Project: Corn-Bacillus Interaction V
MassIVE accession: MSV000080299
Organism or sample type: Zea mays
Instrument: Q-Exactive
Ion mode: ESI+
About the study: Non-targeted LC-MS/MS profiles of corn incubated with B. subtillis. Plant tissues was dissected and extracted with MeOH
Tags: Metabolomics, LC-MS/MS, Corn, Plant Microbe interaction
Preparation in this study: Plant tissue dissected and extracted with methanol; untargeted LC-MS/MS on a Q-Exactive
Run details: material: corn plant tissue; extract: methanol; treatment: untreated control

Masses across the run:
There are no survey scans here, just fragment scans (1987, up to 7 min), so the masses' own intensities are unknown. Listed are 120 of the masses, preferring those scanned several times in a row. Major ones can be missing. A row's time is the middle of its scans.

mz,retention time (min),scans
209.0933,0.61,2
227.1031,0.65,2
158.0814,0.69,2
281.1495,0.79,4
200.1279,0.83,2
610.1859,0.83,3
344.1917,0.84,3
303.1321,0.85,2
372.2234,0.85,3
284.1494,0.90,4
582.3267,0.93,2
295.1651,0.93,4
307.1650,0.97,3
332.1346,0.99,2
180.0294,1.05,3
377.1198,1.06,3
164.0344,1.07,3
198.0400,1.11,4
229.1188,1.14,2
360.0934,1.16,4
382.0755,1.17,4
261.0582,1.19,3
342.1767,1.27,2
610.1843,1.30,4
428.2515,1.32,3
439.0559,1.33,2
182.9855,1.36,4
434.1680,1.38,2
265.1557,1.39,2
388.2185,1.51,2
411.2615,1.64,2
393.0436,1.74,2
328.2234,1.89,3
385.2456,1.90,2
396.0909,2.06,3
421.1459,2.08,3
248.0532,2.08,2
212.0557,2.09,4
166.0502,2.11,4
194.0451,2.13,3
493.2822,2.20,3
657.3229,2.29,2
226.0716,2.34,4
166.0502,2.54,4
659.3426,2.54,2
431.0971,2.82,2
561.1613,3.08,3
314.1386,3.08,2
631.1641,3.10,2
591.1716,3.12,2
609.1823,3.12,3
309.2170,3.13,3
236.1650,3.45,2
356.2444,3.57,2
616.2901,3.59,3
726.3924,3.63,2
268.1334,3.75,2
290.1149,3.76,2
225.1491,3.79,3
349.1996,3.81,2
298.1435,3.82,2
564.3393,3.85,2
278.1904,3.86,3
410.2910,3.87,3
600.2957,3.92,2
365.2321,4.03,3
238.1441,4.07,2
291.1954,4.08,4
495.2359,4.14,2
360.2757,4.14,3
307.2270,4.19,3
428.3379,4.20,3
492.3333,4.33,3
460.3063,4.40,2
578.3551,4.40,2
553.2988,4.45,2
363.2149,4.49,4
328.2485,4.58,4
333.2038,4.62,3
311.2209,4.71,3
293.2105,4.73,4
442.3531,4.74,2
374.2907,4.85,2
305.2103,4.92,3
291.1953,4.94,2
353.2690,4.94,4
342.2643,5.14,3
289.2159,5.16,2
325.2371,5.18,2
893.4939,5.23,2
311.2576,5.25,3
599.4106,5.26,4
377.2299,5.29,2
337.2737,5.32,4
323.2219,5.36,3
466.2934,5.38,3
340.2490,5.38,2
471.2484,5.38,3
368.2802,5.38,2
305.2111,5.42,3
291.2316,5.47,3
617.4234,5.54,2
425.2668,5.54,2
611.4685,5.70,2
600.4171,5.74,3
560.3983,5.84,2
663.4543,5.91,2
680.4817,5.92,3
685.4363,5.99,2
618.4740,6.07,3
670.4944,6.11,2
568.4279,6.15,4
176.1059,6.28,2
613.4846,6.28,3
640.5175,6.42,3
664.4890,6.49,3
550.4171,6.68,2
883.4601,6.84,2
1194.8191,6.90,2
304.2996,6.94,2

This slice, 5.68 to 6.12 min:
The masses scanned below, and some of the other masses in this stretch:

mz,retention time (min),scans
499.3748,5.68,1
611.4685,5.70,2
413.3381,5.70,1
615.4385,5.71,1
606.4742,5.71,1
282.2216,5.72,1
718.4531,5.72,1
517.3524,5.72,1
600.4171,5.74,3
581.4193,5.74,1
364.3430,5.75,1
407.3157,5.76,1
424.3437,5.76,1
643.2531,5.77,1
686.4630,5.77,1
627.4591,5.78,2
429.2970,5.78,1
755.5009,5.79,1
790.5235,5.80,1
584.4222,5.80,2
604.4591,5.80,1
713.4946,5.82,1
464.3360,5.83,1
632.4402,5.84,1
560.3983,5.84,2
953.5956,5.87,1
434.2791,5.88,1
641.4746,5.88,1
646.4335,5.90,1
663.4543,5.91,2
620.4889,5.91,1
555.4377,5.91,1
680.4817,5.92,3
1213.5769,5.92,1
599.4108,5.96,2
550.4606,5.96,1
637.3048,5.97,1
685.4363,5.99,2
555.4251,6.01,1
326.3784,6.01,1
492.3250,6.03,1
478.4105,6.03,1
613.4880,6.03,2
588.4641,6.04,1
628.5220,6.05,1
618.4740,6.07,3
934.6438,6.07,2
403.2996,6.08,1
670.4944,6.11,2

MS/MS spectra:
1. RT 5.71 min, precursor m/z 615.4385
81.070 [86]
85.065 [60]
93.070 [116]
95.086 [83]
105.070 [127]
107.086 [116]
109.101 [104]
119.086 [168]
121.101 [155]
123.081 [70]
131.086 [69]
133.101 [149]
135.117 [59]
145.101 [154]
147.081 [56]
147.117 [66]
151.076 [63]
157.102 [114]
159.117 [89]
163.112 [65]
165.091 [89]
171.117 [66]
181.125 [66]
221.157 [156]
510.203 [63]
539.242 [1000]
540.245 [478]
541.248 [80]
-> Best ion formula, uncertain: C41H59O4+. This scan alone may not settle the call. Much of the strong signal is not assigned to this ion.

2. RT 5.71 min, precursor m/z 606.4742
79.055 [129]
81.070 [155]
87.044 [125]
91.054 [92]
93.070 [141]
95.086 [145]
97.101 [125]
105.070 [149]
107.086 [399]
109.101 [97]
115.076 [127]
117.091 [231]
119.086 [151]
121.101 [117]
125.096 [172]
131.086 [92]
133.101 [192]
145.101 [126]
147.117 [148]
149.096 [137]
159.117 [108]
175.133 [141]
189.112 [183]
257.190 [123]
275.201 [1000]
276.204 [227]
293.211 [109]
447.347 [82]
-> Candidate ion formulas, none certain: C36H64NO6+ 0.80. Top candidate: [M+NH4]+ of C36H60O6. Assuming C36H64NO6+: peaks explained: 447.347 C28H47O4+, 293.211 C18H29O3+, 275.201 C18H27O2+, 257.190 C18H25O+, 189.112 C9H17O4+, 175.133 C9H19O3+, 159.117 C12H15+, 149.096 C10H13O+, 147.117 C11H15+, 145.101 C11H13+, 133.101 C10H13+, 131.086 C10H11+, 125.096 C8H13O+, 119.086 C9H11+, 117.091 C6H13O2+, 115.076 C6H11O2+, 109.101 C8H13+, 107.086 C8H11+, 105.070 C8H9+, 97.101 C7H13+, 95.086 C7H11+, 93.070 C7H9+, 91.054 C7H7+, 87.044 C4H7O2+, 81.070 C6H9+, 79.055 C6H7+. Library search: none.

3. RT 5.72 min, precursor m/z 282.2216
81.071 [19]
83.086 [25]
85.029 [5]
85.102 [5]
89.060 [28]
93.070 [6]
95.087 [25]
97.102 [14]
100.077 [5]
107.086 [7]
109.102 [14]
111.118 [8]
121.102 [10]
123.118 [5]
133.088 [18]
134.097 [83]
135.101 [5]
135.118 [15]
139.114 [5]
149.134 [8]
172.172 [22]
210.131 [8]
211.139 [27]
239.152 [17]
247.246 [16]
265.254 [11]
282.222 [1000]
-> Best ion formula, uncertain: C20H28N+.
Peaks: 282.222 C20H28N+ precursor; 134.097 C9H12N+; 123.118 C9H15+; 111.118 C8H15+; 109.102 C8H13+; 107.086 C8H11+; 97.102 C7H13+; 95.087 C7H11+; 93.070 C7H9+; 83.086 C6H11+; 81.071 C6H9+

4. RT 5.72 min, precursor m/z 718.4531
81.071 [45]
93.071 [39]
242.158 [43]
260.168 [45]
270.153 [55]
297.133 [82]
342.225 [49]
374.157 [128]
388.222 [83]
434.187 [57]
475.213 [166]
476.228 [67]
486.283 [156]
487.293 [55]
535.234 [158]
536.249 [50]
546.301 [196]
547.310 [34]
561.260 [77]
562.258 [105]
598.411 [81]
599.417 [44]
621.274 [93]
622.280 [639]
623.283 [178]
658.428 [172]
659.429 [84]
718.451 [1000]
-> Low-mass fragments fit 93.071 C7H9+, 81.071 C6H9+. No formula scored well. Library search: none.

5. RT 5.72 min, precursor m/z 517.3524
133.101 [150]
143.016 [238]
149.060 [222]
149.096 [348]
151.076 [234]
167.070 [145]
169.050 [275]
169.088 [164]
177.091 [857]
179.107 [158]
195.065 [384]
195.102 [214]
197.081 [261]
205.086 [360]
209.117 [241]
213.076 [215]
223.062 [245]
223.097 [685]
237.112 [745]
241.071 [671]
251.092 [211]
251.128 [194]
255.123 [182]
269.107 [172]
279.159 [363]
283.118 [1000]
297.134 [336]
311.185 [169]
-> Candidate ion formulas, none certain: C31H49O6+ 0.74. Assuming C31H49O6+: assigned ions: 311.185 C17H27O5+, 297.134 C15H21O6+, 283.118 C14H19O6+, 279.159 C16H23O4+, 255.123 C13H19O5+, 251.128 C14H19O4+, 251.092 C13H15O5+, 241.071 C11H13O6+, 237.112 C13H17O4+, 223.097 C12H15O4+, 213.076 C10H13O5+, 209.117 C12H17O3+, 205.086 C12H13O3+, 197.081 C10H13O4+, 195.102 C11H15O3+, 195.065 C10H11O4+, 179.107 C11H15O2+, 177.091 C11H13O2+, 169.050 C8H9O4+, 167.070 C9H11O3+, 151.076 C9H11O2+, 149.096 C10H13O+, 149.060 C9H9O2+, 133.101 C10H13+. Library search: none.

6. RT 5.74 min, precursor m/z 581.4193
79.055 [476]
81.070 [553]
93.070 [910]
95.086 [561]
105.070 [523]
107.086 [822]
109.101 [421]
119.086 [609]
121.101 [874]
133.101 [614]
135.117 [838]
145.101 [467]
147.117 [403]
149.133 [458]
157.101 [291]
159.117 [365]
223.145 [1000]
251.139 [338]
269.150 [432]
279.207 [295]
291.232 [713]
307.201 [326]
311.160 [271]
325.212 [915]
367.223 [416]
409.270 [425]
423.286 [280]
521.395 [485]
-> Low-mass fragments fit 159.117 C12H15+, 157.101 C12H13+, 149.133 C11H17+, 147.117 C11H15+, 145.101 C11H13+, 135.117 C10H15+, 133.101 C10H13+, 119.086 C9H11+, 109.101 C8H13+, 107.086 C8H11+, 105.070 C8H9+, 95.086 C7H11+, 93.070 C7H9+, 81.070 C6H9+, 79.055 C6H7+. Candidate ion formulas, none certain: C30H62O8P+ 0.24. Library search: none.

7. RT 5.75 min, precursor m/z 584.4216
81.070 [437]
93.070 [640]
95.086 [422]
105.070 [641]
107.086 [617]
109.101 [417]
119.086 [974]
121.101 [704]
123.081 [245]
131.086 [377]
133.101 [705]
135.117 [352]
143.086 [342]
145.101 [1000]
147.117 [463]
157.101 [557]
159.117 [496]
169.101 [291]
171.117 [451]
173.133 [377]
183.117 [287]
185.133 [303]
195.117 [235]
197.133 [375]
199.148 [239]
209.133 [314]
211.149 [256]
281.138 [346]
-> Low-mass fragments fit 173.133 C13H17+, 171.117 C13H15+, 169.101 C13H13+, 159.117 C12H15+, 157.101 C12H13+, 147.117 C11H15+, 145.101 C11H13+, 143.086 C11H11+, 135.117 C10H15+, 133.101 C10H13+, 131.086 C10H11+, 119.086 C9H11+, 109.101 C8H13+, 107.086 C8H11+, 105.070 C8H9+, 95.086 C7H11+, 93.070 C7H9+, 81.070 C6H9+. No formula scored well. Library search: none.

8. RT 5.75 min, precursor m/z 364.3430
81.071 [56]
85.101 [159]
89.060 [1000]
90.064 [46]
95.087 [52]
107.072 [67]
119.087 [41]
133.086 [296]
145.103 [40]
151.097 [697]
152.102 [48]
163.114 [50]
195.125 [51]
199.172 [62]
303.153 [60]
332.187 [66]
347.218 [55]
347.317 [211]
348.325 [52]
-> Tentatively 2-[2-(2-tetradecoxyethoxy)ethoxy]ethanol, CCCCCCCCCCCCCCOCCOCCOCCO or a related isomer (C20H42O4, [M+NH4]+).
Peaks: 347.317 C20H43O4+; 151.097 C6H15O4+; 95.087 C7H11+; 85.101 C6H13+; 81.071 C6H9+

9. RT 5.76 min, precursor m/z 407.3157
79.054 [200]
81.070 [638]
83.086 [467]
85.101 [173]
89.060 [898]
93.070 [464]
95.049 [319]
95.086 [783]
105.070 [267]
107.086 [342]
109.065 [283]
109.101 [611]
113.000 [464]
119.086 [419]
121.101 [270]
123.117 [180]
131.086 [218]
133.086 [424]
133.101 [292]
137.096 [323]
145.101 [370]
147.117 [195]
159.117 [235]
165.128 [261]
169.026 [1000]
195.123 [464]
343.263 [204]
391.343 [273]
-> C25H43O4+; most likely C25H42O4 as [M+H]+. No structure assigned.
Peaks: 343.263 C23H35O2+; 165.128 C11H17O+; 159.117 C12H15+; 147.117 C11H15+; 145.101 C11H13+; 137.096 C9H13O+; 133.101 C10H13+; 131.086 C10H11+; 123.117 C9H15+; 119.086 C9H11+; 109.101 C8H13+; 109.065 C7H9O+; 107.086 C8H11+; 105.070 C8H9+; 95.086 C7H11+; 95.049 C6H7O+; 93.070 C7H9+; 85.101 C6H13+; 83.086 C6H11+; 81.070 C6H9+; 79.054 C6H7+
Possible structures for C25H42O4 [M+H]+ (probability): Methyl Deoxycholate, COC(=O)CCC(C)C1CCC2C3CCC4CC(O)CCC4(C)C3CC(O)C12C, p=22%; other, p=78%

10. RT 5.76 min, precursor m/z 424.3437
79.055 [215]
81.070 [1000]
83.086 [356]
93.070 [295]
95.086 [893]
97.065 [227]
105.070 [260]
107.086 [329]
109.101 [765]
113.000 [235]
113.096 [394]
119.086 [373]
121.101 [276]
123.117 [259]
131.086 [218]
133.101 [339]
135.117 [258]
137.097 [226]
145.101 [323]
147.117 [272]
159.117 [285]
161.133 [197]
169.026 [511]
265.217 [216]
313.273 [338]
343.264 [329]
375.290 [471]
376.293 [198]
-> Elutes with scan 9, and together they fit one molecule, C25H42O4, as [M+H]+ there and [M+NH4]+ here. The ion is then C25H46NO4+.
Peaks: 375.290 C24H39O3+; 343.264 C23H35O2+; 313.273 C19H37O3+; 265.217 C17H29O2+; 161.133 C12H17+; 159.117 C12H15+; 147.117 C11H15+; 145.101 C11H13+; 137.097 C9H13O+; 135.117 C10H15+; 133.101 C10H13+; 131.086 C10H11+; 123.117 C9H15+; 119.086 C9H11+; 113.096 C7H13O+; 109.101 C8H13+; 107.086 C8H11+; 105.070 C8H9+; 97.065 C6H9O+; 95.086 C7H11+; 93.070 C7H9+; 83.086 C6H11+; 81.070 C6H9+; 79.055 C6H7+

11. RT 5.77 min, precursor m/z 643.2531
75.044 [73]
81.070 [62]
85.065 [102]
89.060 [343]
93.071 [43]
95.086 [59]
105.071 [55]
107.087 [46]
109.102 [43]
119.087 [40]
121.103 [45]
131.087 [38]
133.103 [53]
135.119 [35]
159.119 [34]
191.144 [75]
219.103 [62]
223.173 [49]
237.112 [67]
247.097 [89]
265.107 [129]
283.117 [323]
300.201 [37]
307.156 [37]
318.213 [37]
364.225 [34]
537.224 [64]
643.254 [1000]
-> Low-mass fragments fit 95.086 C7H11+, 89.060 C4H9O2+, 81.070 C6H9+, 75.044 C3H7O2+. Often a marker: 89.060 (polyethylene glycol unit); isomers are possible. No formula scored well. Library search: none.

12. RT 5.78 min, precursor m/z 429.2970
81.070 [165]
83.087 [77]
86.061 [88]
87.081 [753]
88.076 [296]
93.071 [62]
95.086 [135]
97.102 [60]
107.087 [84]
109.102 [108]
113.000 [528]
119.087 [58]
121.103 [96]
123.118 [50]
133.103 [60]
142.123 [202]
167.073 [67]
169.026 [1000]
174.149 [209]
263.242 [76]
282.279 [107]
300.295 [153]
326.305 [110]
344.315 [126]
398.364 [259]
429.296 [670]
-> Elutes with scan 9, and together they fit one molecule, C25H42O4, as [M+H]+ there and [M+Na]+ here. Going by this scan only: Low-mass fragments fit 174.149 C9H20NO2+, 109.102 C8H13+, 95.086 C7H11+, 88.076 C4H10NO+, 87.081 C5H11O+, 86.061 C4H8NO+, 81.070 C6H9+. No formula scored well. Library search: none.

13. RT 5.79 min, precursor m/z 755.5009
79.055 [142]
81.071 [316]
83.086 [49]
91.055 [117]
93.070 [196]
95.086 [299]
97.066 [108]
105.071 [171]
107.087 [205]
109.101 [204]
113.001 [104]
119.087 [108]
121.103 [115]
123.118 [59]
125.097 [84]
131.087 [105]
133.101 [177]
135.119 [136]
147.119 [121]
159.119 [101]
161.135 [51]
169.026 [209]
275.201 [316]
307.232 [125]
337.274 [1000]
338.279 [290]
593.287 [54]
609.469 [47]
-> Low-mass fragments fit 133.101 C10H13+, 125.097 C8H13O+, 123.118 C9H15+, 109.101 C8H13+, 95.086 C7H11+, 93.070 C7H9+, 91.055 C7H7+, 81.071 C6H9+. No formula scored well. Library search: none.

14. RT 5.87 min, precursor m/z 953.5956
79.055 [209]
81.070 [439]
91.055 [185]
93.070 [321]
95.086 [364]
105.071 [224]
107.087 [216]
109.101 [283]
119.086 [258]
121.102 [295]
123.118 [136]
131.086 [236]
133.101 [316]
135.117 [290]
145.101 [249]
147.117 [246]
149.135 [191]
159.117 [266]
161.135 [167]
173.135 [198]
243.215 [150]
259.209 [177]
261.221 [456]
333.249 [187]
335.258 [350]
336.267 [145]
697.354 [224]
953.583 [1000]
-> Low-mass fragments fit 159.117 C12H15+, 147.117 C11H15+, 145.101 C11H13+, 135.117 C10H15+, 133.101 C10H13+, 131.086 C10H11+, 119.086 C9H11+, 109.101 C8H13+, 95.086 C7H11+, 93.070 C7H9+, 91.055 C7H7+, 81.070 C6H9+, 79.055 C6H7+. Often a marker: 91.055 (benzyl or tropylium); isomers are possible. No formula scored well. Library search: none.

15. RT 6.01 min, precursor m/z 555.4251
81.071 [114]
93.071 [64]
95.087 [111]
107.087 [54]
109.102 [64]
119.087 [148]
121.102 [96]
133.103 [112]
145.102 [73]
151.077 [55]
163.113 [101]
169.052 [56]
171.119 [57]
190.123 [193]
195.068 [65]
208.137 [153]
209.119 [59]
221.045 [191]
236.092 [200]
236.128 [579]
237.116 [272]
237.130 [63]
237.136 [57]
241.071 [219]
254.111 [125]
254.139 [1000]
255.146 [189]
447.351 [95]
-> Low-mass fragments fit 145.102 C11H13+, 95.087 C7H11+, 93.071 C7H9+, 81.071 C6H9+. No formula scored well. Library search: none.

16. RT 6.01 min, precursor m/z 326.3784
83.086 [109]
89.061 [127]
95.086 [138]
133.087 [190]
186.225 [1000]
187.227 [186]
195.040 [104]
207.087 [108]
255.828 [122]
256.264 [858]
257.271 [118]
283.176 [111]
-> Low-mass fragments fit 95.086 C7H11+, 89.061 C4H9O2+, 83.086 C6H11+. No formula scored well. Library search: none.

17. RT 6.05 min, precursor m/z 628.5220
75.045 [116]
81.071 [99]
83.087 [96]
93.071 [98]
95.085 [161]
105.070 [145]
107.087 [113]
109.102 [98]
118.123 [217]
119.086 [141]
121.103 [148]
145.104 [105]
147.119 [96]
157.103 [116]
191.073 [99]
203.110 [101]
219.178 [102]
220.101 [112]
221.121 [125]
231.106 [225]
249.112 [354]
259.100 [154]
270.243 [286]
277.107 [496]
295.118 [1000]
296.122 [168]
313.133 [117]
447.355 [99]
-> Low-mass fragments fit 119.086 C9H11+, 118.123 C6H16NO+, 105.070 C8H9+, 95.085 C7H11+, 93.071 C7H9+, 81.071 C6H9+, 75.045 C3H7O2+. No formula scored well. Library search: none.

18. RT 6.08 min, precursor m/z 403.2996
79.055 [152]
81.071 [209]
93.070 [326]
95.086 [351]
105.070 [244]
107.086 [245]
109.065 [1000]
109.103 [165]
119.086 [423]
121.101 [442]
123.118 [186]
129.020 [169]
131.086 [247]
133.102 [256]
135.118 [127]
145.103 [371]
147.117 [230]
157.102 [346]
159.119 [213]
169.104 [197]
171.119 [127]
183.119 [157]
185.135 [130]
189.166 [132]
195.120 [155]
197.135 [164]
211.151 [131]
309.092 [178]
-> Low-mass fragments fit 157.102 C12H13+, 147.117 C11H15+, 133.102 C10H13+, 131.086 C10H11+, 119.086 C9H11+, 109.065 C7H9O+, 107.086 C8H11+, 105.070 C8H9+, 95.086 C7H11+, 93.070 C7H9+, 81.071 C6H9+, 79.055 C6H7+. No formula scored well. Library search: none.

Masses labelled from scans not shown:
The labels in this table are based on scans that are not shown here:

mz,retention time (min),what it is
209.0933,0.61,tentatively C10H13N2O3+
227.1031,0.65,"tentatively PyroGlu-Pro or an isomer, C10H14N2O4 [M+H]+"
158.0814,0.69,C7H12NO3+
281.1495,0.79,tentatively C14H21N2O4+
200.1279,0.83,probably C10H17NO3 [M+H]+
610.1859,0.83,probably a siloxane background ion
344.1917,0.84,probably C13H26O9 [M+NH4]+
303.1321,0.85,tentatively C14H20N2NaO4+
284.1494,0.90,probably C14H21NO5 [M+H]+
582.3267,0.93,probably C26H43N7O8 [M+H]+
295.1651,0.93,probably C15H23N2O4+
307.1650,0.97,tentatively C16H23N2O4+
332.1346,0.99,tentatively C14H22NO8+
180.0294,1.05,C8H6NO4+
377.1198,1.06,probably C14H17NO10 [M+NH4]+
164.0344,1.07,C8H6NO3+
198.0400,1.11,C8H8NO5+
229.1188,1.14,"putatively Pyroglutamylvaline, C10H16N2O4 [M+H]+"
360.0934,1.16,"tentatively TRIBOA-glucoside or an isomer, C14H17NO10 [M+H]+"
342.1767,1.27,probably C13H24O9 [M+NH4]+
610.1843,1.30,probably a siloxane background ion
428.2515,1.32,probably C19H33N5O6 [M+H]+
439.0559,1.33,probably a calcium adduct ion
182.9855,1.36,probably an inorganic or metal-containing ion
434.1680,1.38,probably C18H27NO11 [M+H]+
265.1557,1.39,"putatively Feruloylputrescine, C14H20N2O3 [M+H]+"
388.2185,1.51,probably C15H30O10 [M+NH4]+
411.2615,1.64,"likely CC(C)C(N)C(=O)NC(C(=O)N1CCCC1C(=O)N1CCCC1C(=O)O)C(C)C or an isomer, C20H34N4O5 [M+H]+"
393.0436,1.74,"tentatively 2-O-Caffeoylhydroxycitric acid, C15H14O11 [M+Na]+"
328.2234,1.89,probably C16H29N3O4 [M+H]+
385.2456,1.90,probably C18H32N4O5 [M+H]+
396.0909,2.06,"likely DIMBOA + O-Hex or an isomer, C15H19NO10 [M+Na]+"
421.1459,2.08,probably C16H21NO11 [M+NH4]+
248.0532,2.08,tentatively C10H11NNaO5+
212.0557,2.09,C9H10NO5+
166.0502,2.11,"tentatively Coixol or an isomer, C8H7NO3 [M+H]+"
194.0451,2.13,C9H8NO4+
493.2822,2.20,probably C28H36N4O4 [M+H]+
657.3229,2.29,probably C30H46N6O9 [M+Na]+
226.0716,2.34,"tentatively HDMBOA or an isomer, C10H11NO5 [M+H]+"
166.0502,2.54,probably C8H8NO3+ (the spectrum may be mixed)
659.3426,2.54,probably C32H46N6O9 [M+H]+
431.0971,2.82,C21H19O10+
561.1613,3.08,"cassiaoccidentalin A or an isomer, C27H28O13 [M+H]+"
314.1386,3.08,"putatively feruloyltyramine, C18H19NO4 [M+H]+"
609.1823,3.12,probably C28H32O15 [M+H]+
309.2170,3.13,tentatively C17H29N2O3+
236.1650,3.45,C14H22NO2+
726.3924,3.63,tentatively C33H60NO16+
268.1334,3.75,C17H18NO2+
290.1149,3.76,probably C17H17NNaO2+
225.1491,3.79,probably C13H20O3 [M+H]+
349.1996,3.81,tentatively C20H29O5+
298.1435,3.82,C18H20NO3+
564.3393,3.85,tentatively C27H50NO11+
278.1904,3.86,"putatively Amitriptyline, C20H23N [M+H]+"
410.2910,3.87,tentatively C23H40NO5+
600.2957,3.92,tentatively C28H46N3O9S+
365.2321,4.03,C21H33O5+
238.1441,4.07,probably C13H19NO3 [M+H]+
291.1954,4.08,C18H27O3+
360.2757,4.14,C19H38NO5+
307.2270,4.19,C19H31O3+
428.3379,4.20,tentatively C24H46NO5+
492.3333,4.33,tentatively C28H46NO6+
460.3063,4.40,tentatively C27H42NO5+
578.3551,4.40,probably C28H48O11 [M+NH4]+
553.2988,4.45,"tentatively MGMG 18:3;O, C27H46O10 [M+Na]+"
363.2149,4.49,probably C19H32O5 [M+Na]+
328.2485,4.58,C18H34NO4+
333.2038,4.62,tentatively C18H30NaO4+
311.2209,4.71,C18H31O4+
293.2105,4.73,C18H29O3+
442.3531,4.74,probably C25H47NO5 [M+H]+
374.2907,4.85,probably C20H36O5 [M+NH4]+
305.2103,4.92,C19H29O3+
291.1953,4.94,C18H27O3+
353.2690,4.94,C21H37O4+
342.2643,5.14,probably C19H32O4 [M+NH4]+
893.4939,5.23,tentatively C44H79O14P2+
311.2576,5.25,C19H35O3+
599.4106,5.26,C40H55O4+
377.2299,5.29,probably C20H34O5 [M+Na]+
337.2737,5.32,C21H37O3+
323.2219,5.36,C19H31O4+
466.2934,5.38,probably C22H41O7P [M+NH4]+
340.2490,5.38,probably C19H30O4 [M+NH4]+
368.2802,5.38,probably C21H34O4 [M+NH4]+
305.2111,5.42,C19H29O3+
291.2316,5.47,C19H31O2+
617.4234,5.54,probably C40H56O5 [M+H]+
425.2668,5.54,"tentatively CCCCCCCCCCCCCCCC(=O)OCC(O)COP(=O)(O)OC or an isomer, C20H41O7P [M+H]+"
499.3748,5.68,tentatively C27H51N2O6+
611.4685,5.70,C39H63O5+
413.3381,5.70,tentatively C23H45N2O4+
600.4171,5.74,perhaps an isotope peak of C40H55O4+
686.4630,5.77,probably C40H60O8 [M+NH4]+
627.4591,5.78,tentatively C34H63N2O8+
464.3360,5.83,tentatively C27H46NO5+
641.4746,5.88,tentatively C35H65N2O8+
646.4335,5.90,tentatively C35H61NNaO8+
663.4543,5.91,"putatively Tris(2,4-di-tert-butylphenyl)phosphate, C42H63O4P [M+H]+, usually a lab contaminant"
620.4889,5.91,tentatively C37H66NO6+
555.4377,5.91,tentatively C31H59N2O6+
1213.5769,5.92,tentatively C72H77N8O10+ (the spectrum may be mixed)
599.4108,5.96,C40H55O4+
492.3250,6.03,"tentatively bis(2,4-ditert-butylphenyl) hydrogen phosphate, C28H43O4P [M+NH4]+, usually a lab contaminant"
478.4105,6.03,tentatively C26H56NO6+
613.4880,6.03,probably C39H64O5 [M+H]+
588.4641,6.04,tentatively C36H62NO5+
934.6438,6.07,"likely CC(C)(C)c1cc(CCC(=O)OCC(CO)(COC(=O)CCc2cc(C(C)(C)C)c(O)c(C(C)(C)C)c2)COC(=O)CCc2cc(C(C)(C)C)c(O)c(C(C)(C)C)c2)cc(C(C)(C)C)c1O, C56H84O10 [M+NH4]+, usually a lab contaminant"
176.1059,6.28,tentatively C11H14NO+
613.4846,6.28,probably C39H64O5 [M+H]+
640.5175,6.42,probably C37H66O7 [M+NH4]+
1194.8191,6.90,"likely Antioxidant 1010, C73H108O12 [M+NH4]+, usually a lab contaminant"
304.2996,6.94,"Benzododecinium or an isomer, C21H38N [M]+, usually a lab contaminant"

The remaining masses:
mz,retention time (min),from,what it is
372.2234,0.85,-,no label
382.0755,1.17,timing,probably [M+Na]+ of the molecule that gives 360.0934 (tentatively TRIBOA-glucoside or an isomer)
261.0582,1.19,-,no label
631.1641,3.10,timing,probably [M+Na]+ of the molecule that gives 609.1823 (C28H32O15)
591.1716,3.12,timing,probably [M+H-H2O]+ of the molecule that gives 609.1823 (C28H32O15)
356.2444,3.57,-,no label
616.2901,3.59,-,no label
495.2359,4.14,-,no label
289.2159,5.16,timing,probably [M+H-2H2O]+ of the molecule that gives 342.2643 (C19H32O4)
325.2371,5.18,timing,probably [M+H]+ of the molecule that gives 342.2643 (C19H32O4)
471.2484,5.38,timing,probably [M+Na]+ of the molecule that gives 466.2934 (C22H41O7P)
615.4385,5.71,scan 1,tentatively C41H59O4+ (the spectrum may be mixed)
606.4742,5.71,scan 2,no label
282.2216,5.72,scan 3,tentatively C20H28N+
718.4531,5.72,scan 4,no label
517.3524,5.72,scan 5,no label
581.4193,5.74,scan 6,no label
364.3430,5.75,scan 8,"tentatively 2-[2-(2-tetradecoxyethoxy)ethoxy]ethanol or an isomer, C20H42O4 [M+NH4]+, usually a lab contaminant"
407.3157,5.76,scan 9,probably C25H42O4 [M+H]+
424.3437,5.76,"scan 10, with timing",probably [M+NH4]+ of the molecule that gives 407.3157 (C25H42O4)
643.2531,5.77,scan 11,no label
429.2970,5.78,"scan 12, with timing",probably [M+Na]+ of the molecule that gives 407.3157 (C25H42O4)
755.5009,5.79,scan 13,no label
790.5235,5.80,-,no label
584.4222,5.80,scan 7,no label
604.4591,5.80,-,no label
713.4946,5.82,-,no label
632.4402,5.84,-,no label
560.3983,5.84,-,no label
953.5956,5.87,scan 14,no label
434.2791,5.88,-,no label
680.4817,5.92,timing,"probably [M+NH4]+ of the molecule that gives 663.4543 (putatively Tris(2,4-di-tert-butylphenyl)phosphate), usually a lab contaminant"
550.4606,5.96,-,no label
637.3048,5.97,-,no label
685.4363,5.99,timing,"probably [M+Na]+ of the molecule that gives 663.4543 (putatively Tris(2,4-di-tert-butylphenyl)phosphate), usually a lab contaminant"
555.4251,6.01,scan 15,no label
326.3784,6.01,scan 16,no label
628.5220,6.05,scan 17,no label
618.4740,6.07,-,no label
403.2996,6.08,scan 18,no label
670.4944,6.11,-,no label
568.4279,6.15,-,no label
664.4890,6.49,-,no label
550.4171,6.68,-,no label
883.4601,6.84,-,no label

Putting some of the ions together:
- At 1.16 min, 2 masses probably come from one molecule, tentatively TRIBOA-glucoside or an isomer (C14H17NO10): 360.0934 [M+H]+ and 382.0755 [M+Na]+.
- At 3.12 min, 3 masses probably come from one molecule, C28H32O15: 609.1823 [M+H]+, 631.1641 [M+Na]+ and 591.1716 [M+H-H2O]+.
- At 5.14 min, 3 masses probably come from one molecule, C19H32O4: 342.2643 [M+NH4]+, 325.2371 [M+H]+ and 289.2159 [M+H-2H2O]+.
- At 5.38 min, 2 masses probably come from one molecule, C22H41O7P: 466.2934 [M+NH4]+ and 471.2484 [M+Na]+.
- At 5.76 min, 3 masses probably come from one molecule, C25H42O4: 407.3157 [M+H]+, 429.2970 [M+Na]+ and 424.3437 [M+NH4]+.
- At 5.91 min, 3 masses probably come from one molecule, putatively Tris(2,4-di-tert-butylphenyl)phosphate (C42H63O4P), usually a lab contaminant: 663.4543 [M+H]+, 685.4363 [M+Na]+ and 680.4817 [M+NH4]+.